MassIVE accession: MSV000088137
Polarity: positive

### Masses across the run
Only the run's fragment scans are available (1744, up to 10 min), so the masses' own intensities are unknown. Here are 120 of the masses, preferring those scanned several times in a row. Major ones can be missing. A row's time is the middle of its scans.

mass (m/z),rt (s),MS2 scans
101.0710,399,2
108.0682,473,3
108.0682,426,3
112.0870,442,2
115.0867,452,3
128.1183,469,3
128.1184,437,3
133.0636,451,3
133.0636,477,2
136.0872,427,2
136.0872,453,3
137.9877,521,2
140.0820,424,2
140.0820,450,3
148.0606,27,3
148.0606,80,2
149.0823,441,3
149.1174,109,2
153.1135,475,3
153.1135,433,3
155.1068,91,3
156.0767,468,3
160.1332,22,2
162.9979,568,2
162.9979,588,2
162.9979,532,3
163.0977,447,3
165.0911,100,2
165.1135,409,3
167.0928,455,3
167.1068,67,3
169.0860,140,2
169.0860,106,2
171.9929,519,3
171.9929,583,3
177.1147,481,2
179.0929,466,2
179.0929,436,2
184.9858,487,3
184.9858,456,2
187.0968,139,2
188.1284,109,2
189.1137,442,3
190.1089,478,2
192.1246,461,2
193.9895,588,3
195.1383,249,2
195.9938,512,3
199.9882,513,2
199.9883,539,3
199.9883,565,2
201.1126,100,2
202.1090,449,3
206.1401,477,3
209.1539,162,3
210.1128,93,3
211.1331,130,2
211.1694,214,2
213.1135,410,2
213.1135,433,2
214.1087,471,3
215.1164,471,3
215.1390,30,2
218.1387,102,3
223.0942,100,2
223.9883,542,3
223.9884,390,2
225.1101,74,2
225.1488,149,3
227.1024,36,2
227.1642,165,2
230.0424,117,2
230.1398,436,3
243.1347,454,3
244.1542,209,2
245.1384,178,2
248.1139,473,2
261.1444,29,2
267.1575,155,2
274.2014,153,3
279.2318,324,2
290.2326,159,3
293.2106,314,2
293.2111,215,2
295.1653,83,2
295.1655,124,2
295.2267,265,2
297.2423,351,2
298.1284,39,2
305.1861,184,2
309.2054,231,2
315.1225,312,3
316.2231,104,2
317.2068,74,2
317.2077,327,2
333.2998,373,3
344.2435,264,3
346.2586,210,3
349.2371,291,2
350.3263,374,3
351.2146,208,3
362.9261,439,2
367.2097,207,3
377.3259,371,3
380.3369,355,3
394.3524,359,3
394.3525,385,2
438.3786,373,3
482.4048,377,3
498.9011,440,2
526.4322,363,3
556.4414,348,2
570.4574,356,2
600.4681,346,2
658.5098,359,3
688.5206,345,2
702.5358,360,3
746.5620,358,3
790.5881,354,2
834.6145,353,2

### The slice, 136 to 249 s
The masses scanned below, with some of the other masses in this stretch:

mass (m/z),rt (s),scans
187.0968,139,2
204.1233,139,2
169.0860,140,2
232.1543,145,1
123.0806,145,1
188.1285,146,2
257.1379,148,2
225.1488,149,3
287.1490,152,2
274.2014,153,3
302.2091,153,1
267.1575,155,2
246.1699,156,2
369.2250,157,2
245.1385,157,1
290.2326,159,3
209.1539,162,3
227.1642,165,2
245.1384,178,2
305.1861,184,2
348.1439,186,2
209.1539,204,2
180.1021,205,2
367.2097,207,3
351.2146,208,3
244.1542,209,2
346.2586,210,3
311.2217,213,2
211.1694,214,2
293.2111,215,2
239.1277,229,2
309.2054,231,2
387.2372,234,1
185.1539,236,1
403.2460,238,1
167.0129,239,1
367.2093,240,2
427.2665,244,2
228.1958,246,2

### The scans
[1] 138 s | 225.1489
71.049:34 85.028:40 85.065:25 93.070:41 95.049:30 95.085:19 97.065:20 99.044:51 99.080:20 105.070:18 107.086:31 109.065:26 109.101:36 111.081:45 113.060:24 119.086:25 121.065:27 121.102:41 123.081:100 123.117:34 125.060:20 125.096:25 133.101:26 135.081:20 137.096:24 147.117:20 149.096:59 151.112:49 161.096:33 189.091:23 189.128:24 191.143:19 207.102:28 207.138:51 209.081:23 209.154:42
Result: Ion formula C13H21O3+; adduct and structure open.
Fragment ions: m/z 207.138 C13H19O2+ (loss of H2O); m/z 189.128 C13H17O+ (loss of 2 H2O); m/z 161.096 C11H13O+; m/z 151.112 C10H15O+ (loss of C3H6O2); m/z 149.096 C10H13O+ (loss of C3H8O2); m/z 147.117 C11H15+ (loss of C2H6O3); m/z 137.096 C9H13O+ (loss of C4H8O2); m/z 135.081 C9H11O+ (loss of C4H10O2); m/z 133.101 C10H13+ (loss of C3H8O3); m/z 125.096 C8H13O+ (loss of C5H8O2); m/z 125.060 C7H9O2+ (loss of C6H12O); m/z 123.117 C9H15+ (loss of C4H6O3); m/z 123.081 C8H11O+ (loss of C5H10O2); m/z 121.102 C9H13+ (loss of C4H8O3); m/z 121.065 C8H9O+ (loss of C5H12O2); m/z 119.086 C9H11+ (loss of C4H10O3); m/z 113.060 C6H9O2+ (loss of C7H12O); m/z 111.081 C7H11O+ (loss of C6H10O2); m/z 109.101 C8H13+ (loss of C5H8O3); m/z 109.065 C7H9O+ (loss of C6H12O2); m/z 107.086 C8H11+ (loss of C5H10O3); m/z 105.070 C8H9+ (loss of C5H12O3); m/z 99.080 C6H11O+ (loss of C7H10O2); m/z 99.044 C5H7O2+ (loss of C8H14O); m/z 97.065 C6H9O+ (loss of C7H12O2); m/z 95.085 C7H11+ (loss of C6H10O3); m/z 95.049 C6H7O+ (loss of C7H14O2); m/z 93.070 C7H9+ (loss of C6H12O3); m/z 85.065 C5H9O+ (loss of C8H12O2); m/z 85.028 C4H5O2+ (loss of C9H16O); m/z 71.049 C4H7O+ (loss of C9H14O2)

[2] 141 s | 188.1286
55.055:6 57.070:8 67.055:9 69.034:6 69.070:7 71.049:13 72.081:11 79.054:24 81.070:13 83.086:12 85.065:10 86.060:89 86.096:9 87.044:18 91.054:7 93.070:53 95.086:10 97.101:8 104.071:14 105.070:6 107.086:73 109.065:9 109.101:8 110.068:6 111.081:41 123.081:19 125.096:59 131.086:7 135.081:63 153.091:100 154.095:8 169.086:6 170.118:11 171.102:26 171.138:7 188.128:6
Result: Ion formula C9H18NO3+; adduct and structure open.
Fragment ions: m/z 188.128 precursor; m/z 171.102 C9H15O3+ (loss of NH3); m/z 170.118 C9H16NO2+ (loss of H2O); m/z 153.091 C9H13O2+ (loss of H2O + NH3); m/z 135.081 C9H11O+ (loss of 2 H2O + NH3); m/z 125.096 C8H13O+ (loss of CH5NO2); m/z 123.081 C8H11O+; m/z 111.081 C7H11O+ (loss of C2H7NO2); m/z 109.101 C8H13+ (loss of CH5NO3); m/z 109.065 C7H9O+; m/z 107.086 C8H11+; m/z 105.070 C8H9+; m/z 97.101 C7H13+ (loss of C2H5NO3); m/z 95.086 C7H11+ (loss of C2H7NO3); m/z 93.070 C7H9+; m/z 91.054 C7H7+; m/z 87.044 C4H7O2+ (loss of C5H11NO); m/z 85.065 C5H9O+ (loss of C4H9NO2); m/z 83.086 C6H11+ (loss of C3H7NO3); m/z 81.070 C6H9+ (loss of C3H9NO3); m/z 79.054 C6H7+; m/z 71.049 C4H7O+ (loss of C5H11NO2); m/z 69.070 C5H9+ (loss of C4H9NO3); m/z 69.034 C4H5O+ (loss of C5H13NO2); m/z 67.055 C5H7+ (loss of C4H11NO3); m/z 57.070 C4H9+ (loss of C5H9NO3); m/z 55.055 C4H7+ (loss of C5H11NO3)

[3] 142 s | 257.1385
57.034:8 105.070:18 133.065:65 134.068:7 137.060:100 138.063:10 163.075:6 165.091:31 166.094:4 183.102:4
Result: Ion formula C13H21O5+; adduct and structure open.
Fragment ions: m/z 183.102 C10H15O3+ (loss of C3H6O2); m/z 165.091 C10H13O2+ (loss of C3H8O3); m/z 163.075 C10H11O2+; m/z 137.060 C8H9O2+ (loss of C5H12O3); m/z 133.065 C9H9O+; m/z 105.070 C8H9+ (loss of C5H12O5); m/z 57.034 C3H5O+

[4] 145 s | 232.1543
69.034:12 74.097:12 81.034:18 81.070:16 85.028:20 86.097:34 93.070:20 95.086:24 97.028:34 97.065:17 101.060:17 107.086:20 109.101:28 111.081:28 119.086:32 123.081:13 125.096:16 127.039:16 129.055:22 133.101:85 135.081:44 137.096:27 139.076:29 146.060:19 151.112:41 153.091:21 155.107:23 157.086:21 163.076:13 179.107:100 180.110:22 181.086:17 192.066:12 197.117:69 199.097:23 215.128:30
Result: Ion formula C11H22NO4+; adduct and structure open.
Fragment ions: m/z 215.128 C11H19O4+ (loss of NH3); m/z 197.117 C11H17O3+ (loss of H2O + NH3); m/z 179.107 C11H15O2+ (loss of 2 H2O + NH3); m/z 157.086 C8H13O3+ (loss of C3H9NO); m/z 155.107 C9H15O2+ (loss of C2H7NO2); m/z 153.091 C9H13O2+; m/z 151.112 C10H15O+; m/z 139.076 C8H11O2+; m/z 137.096 C9H13O+; m/z 135.081 C9H11O+; m/z 133.101 C10H13+; m/z 129.055 C6H9O3+ (loss of C5H13NO); m/z 127.039 C6H7O3+; m/z 125.096 C8H13O+ (loss of C3H9NO3); m/z 123.081 C8H11O+; m/z 119.086 C9H11+; m/z 111.081 C7H11O+ (loss of C4H11NO3); m/z 109.101 C8H13+ (loss of C3H9NO4); m/z 107.086 C8H11+; m/z 101.060 C5H9O2+ (loss of C6H13NO2); m/z 97.065 C6H9O+ (loss of C5H13NO3); m/z 97.028 C5H5O2+; m/z 95.086 C7H11+ (loss of C4H11NO4); m/z 93.070 C7H9+; m/z 85.028 C4H5O2+ (loss of C7H17NO2); m/z 81.070 C6H9+ (loss of C5H13NO4); m/z 81.034 C5H5O+; m/z 69.034 C4H5O+ (loss of C7H17NO3)

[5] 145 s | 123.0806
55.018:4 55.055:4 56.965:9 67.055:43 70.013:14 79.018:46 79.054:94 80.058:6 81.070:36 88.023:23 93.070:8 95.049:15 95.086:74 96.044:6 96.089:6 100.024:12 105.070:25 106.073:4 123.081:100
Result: Ion formula C8H11O+; adduct and structure open.
Fragment ions: m/z 123.081 precursor; m/z 105.070 C8H9+ (loss of H2O); m/z 95.086 C7H11+ (loss of CO); m/z 95.049 C6H7O+ (loss of C2H4); m/z 93.070 C7H9+ (loss of CH2O); m/z 81.070 C6H9+ (loss of C2H2O); m/z 79.054 C6H7+ (loss of C2H4O); m/z 79.018 C5H3O+ (loss of C3H8); m/z 67.055 C5H7+ (loss of C3H4O); m/z 55.055 C4H7+ (loss of C4H4O); m/z 55.018 C3H3O+ (loss of C5H8)

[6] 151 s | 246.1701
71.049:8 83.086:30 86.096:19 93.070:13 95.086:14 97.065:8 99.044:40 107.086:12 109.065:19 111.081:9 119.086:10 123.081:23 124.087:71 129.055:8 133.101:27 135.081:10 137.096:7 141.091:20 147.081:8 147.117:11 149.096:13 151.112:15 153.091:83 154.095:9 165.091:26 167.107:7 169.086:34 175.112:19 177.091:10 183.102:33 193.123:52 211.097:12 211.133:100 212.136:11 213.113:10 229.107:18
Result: Likely formula C12H20O4 ([M+NH4]+, ion C12H24NO4+).
Candidates for C12H20O4 [M+NH4]+, with the chance of each: 6% CC(=O)CCC(=O)CCCCCCC(=O)O (in silico); 4% 3-(5,6-dihydroxyheptyl)-4-methyl-2H-furan-5-one, CC1=C(CCCCC(O)C(C)O)COC1=O; 90% something else
Fragment ions: m/z 211.133 C12H19O3+ (loss of H2O + NH3); m/z 193.123 C12H17O2+ (loss of 2 H2O + NH3); m/z 183.102 C10H15O3+; m/z 175.112 C12H15O+; m/z 169.086 C9H13O3+; m/z 167.107 C10H15O2+; m/z 165.091 C10H13O2+; m/z 153.091 C9H13O2+; m/z 151.112 C10H15O+; m/z 149.096 C10H13O+; m/z 147.117 C11H15+; m/z 147.081 C10H11O+; m/z 141.091 C8H13O2+ (loss of C4H11NO2); m/z 137.096 C9H13O+; m/z 135.081 C9H11O+; m/z 133.101 C10H13+; m/z 129.055 C6H9O3+ (loss of C6H15NO); m/z 123.081 C8H11O+; m/z 119.086 C9H11+; m/z 111.081 C7H11O+ (loss of C5H13NO3); m/z 109.065 C7H9O+; m/z 107.086 C8H11+; m/z 99.044 C5H7O2+ (loss of C7H17NO2); m/z 97.065 C6H9O+ (loss of C6H15NO3); m/z 95.086 C7H11+ (loss of C5H13NO4); m/z 93.070 C7H9+; m/z 83.086 C6H11+ (loss of C6H13NO4); m/z 71.049 C4H7O+ (loss of C8H17NO3)

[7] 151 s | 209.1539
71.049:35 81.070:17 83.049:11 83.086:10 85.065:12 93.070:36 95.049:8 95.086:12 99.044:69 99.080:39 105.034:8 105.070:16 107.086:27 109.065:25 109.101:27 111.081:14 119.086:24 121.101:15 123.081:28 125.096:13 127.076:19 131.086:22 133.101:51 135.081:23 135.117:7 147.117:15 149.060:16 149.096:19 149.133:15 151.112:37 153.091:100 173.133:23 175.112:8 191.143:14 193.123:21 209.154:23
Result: Ion formula C13H21O2+; adduct and structure open.
Fragment ions: m/z 209.154 precursor; m/z 193.123 C12H17O2+ (loss of CH4); m/z 191.143 C13H19O+ (loss of H2O); m/z 175.112 C12H15O+; m/z 173.133 C13H17+ (loss of 2 H2O); m/z 153.091 C9H13O2+ (loss of C4H8); m/z 151.112 C10H15O+ (loss of C3H6O); m/z 149.133 C11H17+ (loss of C2H4O2); m/z 149.096 C10H13O+ (loss of C3H8O); m/z 147.117 C11H15+ (loss of C2H6O2); m/z 135.117 C10H15+ (loss of C3H6O2); m/z 135.081 C9H11O+ (loss of C4H10O); m/z 133.101 C10H13+ (loss of C3H8O2); m/z 131.086 C10H11+; m/z 127.076 C7H11O2+ (loss of C6H10); m/z 125.096 C8H13O+ (loss of C5H8O); m/z 123.081 C8H11O+ (loss of C5H10O); m/z 121.101 C9H13+ (loss of C4H8O2); m/z 119.086 C9H11+ (loss of C4H10O2); m/z 111.081 C7H11O+ (loss of C6H10O); m/z 109.101 C8H13+ (loss of C5H8O2); m/z 109.065 C7H9O+ (loss of C6H12O); m/z 107.086 C8H11+ (loss of C5H10O2); m/z 105.070 C8H9+ (loss of C5H12O2); m/z 105.034 C7H5O+; m/z 99.080 C6H11O+ (loss of C7H10O); m/z 99.044 C5H7O2+ (loss of C8H14); m/z 95.086 C7H11+ (loss of C6H10O2); m/z 95.049 C6H7O+ (loss of C7H14O); m/z 93.070 C7H9+ (loss of C6H12O2); m/z 85.065 C5H9O+ (loss of C8H12O); m/z 83.086 C6H11+ (loss of C7H10O2); m/z 83.049 C5H7O+ (loss of C8H14O); m/z 81.070 C6H9+ (loss of C7H12O2); m/z 71.049 C4H7O+ (loss of C9H14O)

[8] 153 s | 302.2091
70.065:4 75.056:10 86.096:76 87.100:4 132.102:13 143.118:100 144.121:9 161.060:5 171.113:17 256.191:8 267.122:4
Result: Likely formula C14H27N3O4 ([M+H]+, ion C14H28N3O4+).
Candidates for C14H27N3O4 [M+H]+, with the chance of each: 17% Gly-Ile-Ile, CCC(C)C(NC(=O)C(NC(=O)CN)C(C)CC)C(=O)O; 5% Gly-Leu-Ile, CCC(C)C(NC(=O)C(CC(C)C)NC(=O)CN)C(=O)O; 4% Gly-Ile-Leu, CCC(C)C(NC(=O)CN)C(=O)NC(CC(C)C)C(=O)O; 74% something else
Fragment ions: m/z 171.113 C8H15N2O2+ (loss of C6H13NO2); m/z 161.060 C10H9O2+; m/z 143.118 C7H15N2O+ (loss of C7H13NO3); m/z 132.102 C6H14NO2+ (loss of C8H14N2O2); m/z 86.096 C5H12N+; m/z 75.056 C2H7N2O+; m/z 70.065 C4H8N+

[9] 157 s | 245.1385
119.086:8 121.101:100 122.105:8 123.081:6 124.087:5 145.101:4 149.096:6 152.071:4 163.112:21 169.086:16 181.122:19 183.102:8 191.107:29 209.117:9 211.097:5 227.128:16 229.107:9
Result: Likely formula C12H20O5 ([M+H]+, ion C12H21O5+).
Fragment ions: m/z 229.107 C11H17O5+ (loss of CH4); m/z 227.128 C12H19O4+ (loss of H2O); m/z 211.097 C11H15O4+; m/z 209.117 C12H17O3+ (loss of 2 H2O); m/z 191.107 C12H15O2+ (loss of 3 H2O); m/z 183.102 C10H15O3+ (loss of C2H6O2); m/z 181.122 C11H17O2+ (loss of CH2O2 + H2O); m/z 169.086 C9H13O3+ (loss of C3H8O2); m/z 163.112 C11H15O+; m/z 149.096 C10H13O+; m/z 145.101 C11H13+; m/z 123.081 C8H11O+ (loss of C4H10O4); m/z 121.101 C9H13+ (loss of C3H8O5); m/z 119.086 C9H11+

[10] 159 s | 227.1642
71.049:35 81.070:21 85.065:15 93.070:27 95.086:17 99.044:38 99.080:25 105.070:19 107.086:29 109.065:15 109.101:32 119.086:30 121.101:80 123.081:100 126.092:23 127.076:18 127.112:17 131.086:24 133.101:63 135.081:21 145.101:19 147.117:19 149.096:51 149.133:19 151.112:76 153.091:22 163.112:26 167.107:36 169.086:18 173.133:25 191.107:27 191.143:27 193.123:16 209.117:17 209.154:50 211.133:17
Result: Likely formula C13H22O3 ([M+H]+, ion C13H23O3+).
Fragment ions: m/z 211.133 C12H19O3+ (loss of CH4); m/z 209.154 C13H21O2+ (loss of H2O); m/z 193.123 C12H17O2+; m/z 191.143 C13H19O+ (loss of 2 H2O); m/z 173.133 C13H17+ (loss of 3 H2O); m/z 169.086 C9H13O3+ (loss of C4H10); m/z 167.107 C10H15O2+ (loss of C3H8O); m/z 163.112 C11H15O+; m/z 153.091 C9H13O2+ (loss of C4H10O); m/z 151.112 C10H15O+ (loss of C3H8O2); m/z 149.133 C11H17+ (loss of C2H6O3); m/z 149.096 C10H13O+; m/z 147.117 C11H15+; m/z 145.101 C11H13+; m/z 133.101 C10H13+; m/z 131.086 C10H11+; m/z 127.112 C8H15O+ (loss of C5H8O2); m/z 127.076 C7H11O2+ (loss of C6H12O); m/z 123.081 C8H11O+ (loss of C5H12O2); m/z 121.101 C9H13+ (loss of C4H10O3); m/z 119.086 C9H11+; m/z 109.101 C8H13+ (loss of C5H10O3); m/z 109.065 C7H9O+ (loss of C6H14O2); m/z 107.086 C8H11+ (loss of C5H12O3); m/z 105.070 C8H9+; m/z 99.080 C6H11O+ (loss of C7H12O2); m/z 99.044 C5H7O2+ (loss of C8H16O); m/z 95.086 C7H11+ (loss of C6H12O3); m/z 93.070 C7H9+ (loss of C6H14O3); m/z 85.065 C5H9O+ (loss of C8H14O2); m/z 81.070 C6H9+ (loss of C7H14O3); m/z 71.049 C4H7O+ (loss of C9H16O2)

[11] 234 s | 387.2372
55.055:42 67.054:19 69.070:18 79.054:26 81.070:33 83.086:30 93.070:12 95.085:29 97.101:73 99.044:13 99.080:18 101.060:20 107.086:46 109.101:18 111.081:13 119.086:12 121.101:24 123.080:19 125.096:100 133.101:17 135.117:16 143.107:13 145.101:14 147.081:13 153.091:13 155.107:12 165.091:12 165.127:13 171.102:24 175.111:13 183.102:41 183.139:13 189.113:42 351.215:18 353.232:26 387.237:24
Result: Ion formula C20H35O7+; adduct and structure open. A better scan would help confirm this.
Fragment ions: m/z 387.237 precursor; m/z 189.113 C9H17O4+ (loss of C11H18O3); m/z 183.139 C11H19O2+; m/z 183.102 C10H15O3+; m/z 175.111 C12H15O+; m/z 171.102 C9H15O3+; m/z 165.127 C11H17O+; m/z 165.091 C10H13O2+; m/z 155.107 C9H15O2+; m/z 153.091 C9H13O2+; m/z 147.081 C10H11O+; m/z 145.101 C11H13+; m/z 143.107 C8H15O2+; m/z 135.117 C10H15+; m/z 133.101 C10H13+; m/z 125.096 C8H13O+; m/z 123.080 C8H11O+; m/z 121.101 C9H13+; m/z 119.086 C9H11+; m/z 111.081 C7H11O+; m/z 109.101 C8H13+; m/z 107.086 C8H11+; m/z 101.060 C5H9O2+; m/z 99.080 C6H11O+; m/z 99.044 C5H7O2+; m/z 97.101 C7H13+; m/z 95.085 C7H11+; m/z 93.070 C7H9+; m/z 83.086 C6H11+; m/z 81.070 C6H9+; m/z 79.054 C6H7+; m/z 69.070 C5H9+; m/z 67.054 C5H7+; m/z 55.055 C4H7+

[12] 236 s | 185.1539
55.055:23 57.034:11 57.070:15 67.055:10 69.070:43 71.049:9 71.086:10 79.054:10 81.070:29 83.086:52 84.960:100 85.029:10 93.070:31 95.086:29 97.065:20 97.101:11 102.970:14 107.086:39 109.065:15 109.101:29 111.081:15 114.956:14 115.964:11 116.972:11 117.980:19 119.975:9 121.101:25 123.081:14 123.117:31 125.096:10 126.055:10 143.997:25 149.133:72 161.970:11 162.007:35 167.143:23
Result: Ion formula C11H21O2+; adduct and structure open.
Fragment ions: m/z 167.143 C11H19O+ (loss of H2O); m/z 149.133 C11H17+ (loss of 2 H2O); m/z 125.096 C8H13O+ (loss of C3H8O); m/z 123.117 C9H15+ (loss of C2H6O2); m/z 123.081 C8H11O+; m/z 121.101 C9H13+; m/z 111.081 C7H11O+ (loss of C4H10O); m/z 109.101 C8H13+ (loss of C3H8O2); m/z 107.086 C8H11+; m/z 97.101 C7H13+ (loss of C4H8O2); m/z 97.065 C6H9O+ (loss of C5H12O); m/z 95.086 C7H11+ (loss of C4H10O2); m/z 93.070 C7H9+; m/z 85.029 C4H5O2+ (loss of C7H16); m/z 83.086 C6H11+ (loss of C5H10O2); m/z 81.070 C6H9+ (loss of C5H12O2); m/z 79.054 C6H7+; m/z 71.086 C5H11+ (loss of C6H10O2); m/z 71.049 C4H7O+ (loss of C7H14O); m/z 69.070 C5H9+ (loss of C6H12O2); m/z 67.055 C5H7+ (loss of C6H14O2); m/z 57.070 C4H9+ (loss of C7H12O2); m/z 57.034 C3H5O+ (loss of C8H16O); m/z 55.055 C4H7+ (loss of C7H14O2)

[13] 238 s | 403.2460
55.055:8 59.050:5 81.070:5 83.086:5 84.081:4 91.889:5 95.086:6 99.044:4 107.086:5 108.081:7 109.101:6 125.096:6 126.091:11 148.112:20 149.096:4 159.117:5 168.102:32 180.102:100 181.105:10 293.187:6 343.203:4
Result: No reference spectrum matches. No confident formula. Small ions: 148.112 C10H14N+, 126.091 C7H12NO+, 125.096 C8H13O+, 109.101 C8H13+, 108.081 C7H10N+, 107.086 C8H11+, 95.086 C7H11+, 83.086 C6H11+, 59.050 C3H7O+, 55.055 C4H7+.

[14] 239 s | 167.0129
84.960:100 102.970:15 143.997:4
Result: Reads as inorganic or metal-containing ion.

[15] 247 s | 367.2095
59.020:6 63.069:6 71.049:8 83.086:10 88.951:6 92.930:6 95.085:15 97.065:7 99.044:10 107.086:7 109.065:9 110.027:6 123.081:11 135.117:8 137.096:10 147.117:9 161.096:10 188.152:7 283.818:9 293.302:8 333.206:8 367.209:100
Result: Likely formula C18H32O6 ([M+Na]+, ion C18H32NaO6+). Another ion of the same compound would help confirm this.
Fragment ions: m/z 367.209 precursor; m/z 161.096 C11H13O+; m/z 147.117 C11H15+; m/z 137.096 C9H13O+; m/z 135.117 C10H15+; m/z 123.081 C8H11O+; m/z 109.065 C7H9O+; m/z 107.086 C8H11+; m/z 99.044 C5H7O2+; m/z 97.065 C6H9O+; m/z 95.085 C7H11+; m/z 83.086 C6H11+; m/z 71.049 C4H7O+

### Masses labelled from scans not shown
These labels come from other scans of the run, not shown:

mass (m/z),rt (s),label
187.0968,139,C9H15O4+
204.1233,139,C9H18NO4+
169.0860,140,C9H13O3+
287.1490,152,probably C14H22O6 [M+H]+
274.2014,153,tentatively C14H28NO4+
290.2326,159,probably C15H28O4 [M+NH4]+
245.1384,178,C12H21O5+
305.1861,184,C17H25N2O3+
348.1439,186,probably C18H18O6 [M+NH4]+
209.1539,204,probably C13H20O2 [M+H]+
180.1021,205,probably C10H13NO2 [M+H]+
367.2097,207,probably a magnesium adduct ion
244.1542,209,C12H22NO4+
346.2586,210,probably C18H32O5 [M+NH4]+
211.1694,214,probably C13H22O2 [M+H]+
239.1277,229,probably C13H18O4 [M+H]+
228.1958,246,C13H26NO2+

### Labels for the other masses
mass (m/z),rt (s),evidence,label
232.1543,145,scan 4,C11H22NO4+
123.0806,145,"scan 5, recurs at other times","C8H11O+ (perhaps background, or a peak's tail)"
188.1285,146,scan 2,C9H18NO3+
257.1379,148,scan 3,C13H21O5+
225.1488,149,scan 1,C13H21O3+
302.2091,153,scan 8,probably C14H27N3O4 [M+H]+
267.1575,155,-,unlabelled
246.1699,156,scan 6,probably C12H20O4 [M+NH4]+
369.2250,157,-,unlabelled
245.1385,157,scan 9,probably C12H20O5 [M+H]+
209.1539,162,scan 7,C13H21O2+
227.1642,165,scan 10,probably C13H22O3 [M+H]+
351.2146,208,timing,probably [M+Na]+ of the molecule that gives 346.2586 (C18H32O5)
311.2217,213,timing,probably [M+H-H2O]+ of the molecule that gives 346.2586 (C18H32O5)
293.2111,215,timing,probably [M+H-2H2O]+ of the molecule that gives 346.2586 (C18H32O5)
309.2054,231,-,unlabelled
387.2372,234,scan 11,probably C20H35O7+
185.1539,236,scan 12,C11H21O2+
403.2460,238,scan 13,unlabelled
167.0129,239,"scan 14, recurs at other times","probably an inorganic or metal-containing ion (perhaps background, or a peak's tail)"
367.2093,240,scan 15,probably C18H32O6 [M+Na]+
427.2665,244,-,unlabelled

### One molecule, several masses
- At 210 s, 4 masses probably come from one molecule, C18H32O5: 346.2586 [M+NH4]+, 351.2146 [M+Na]+, 311.2217 [M+H-H2O]+ and 293.2111 [M+H-2H2O]+.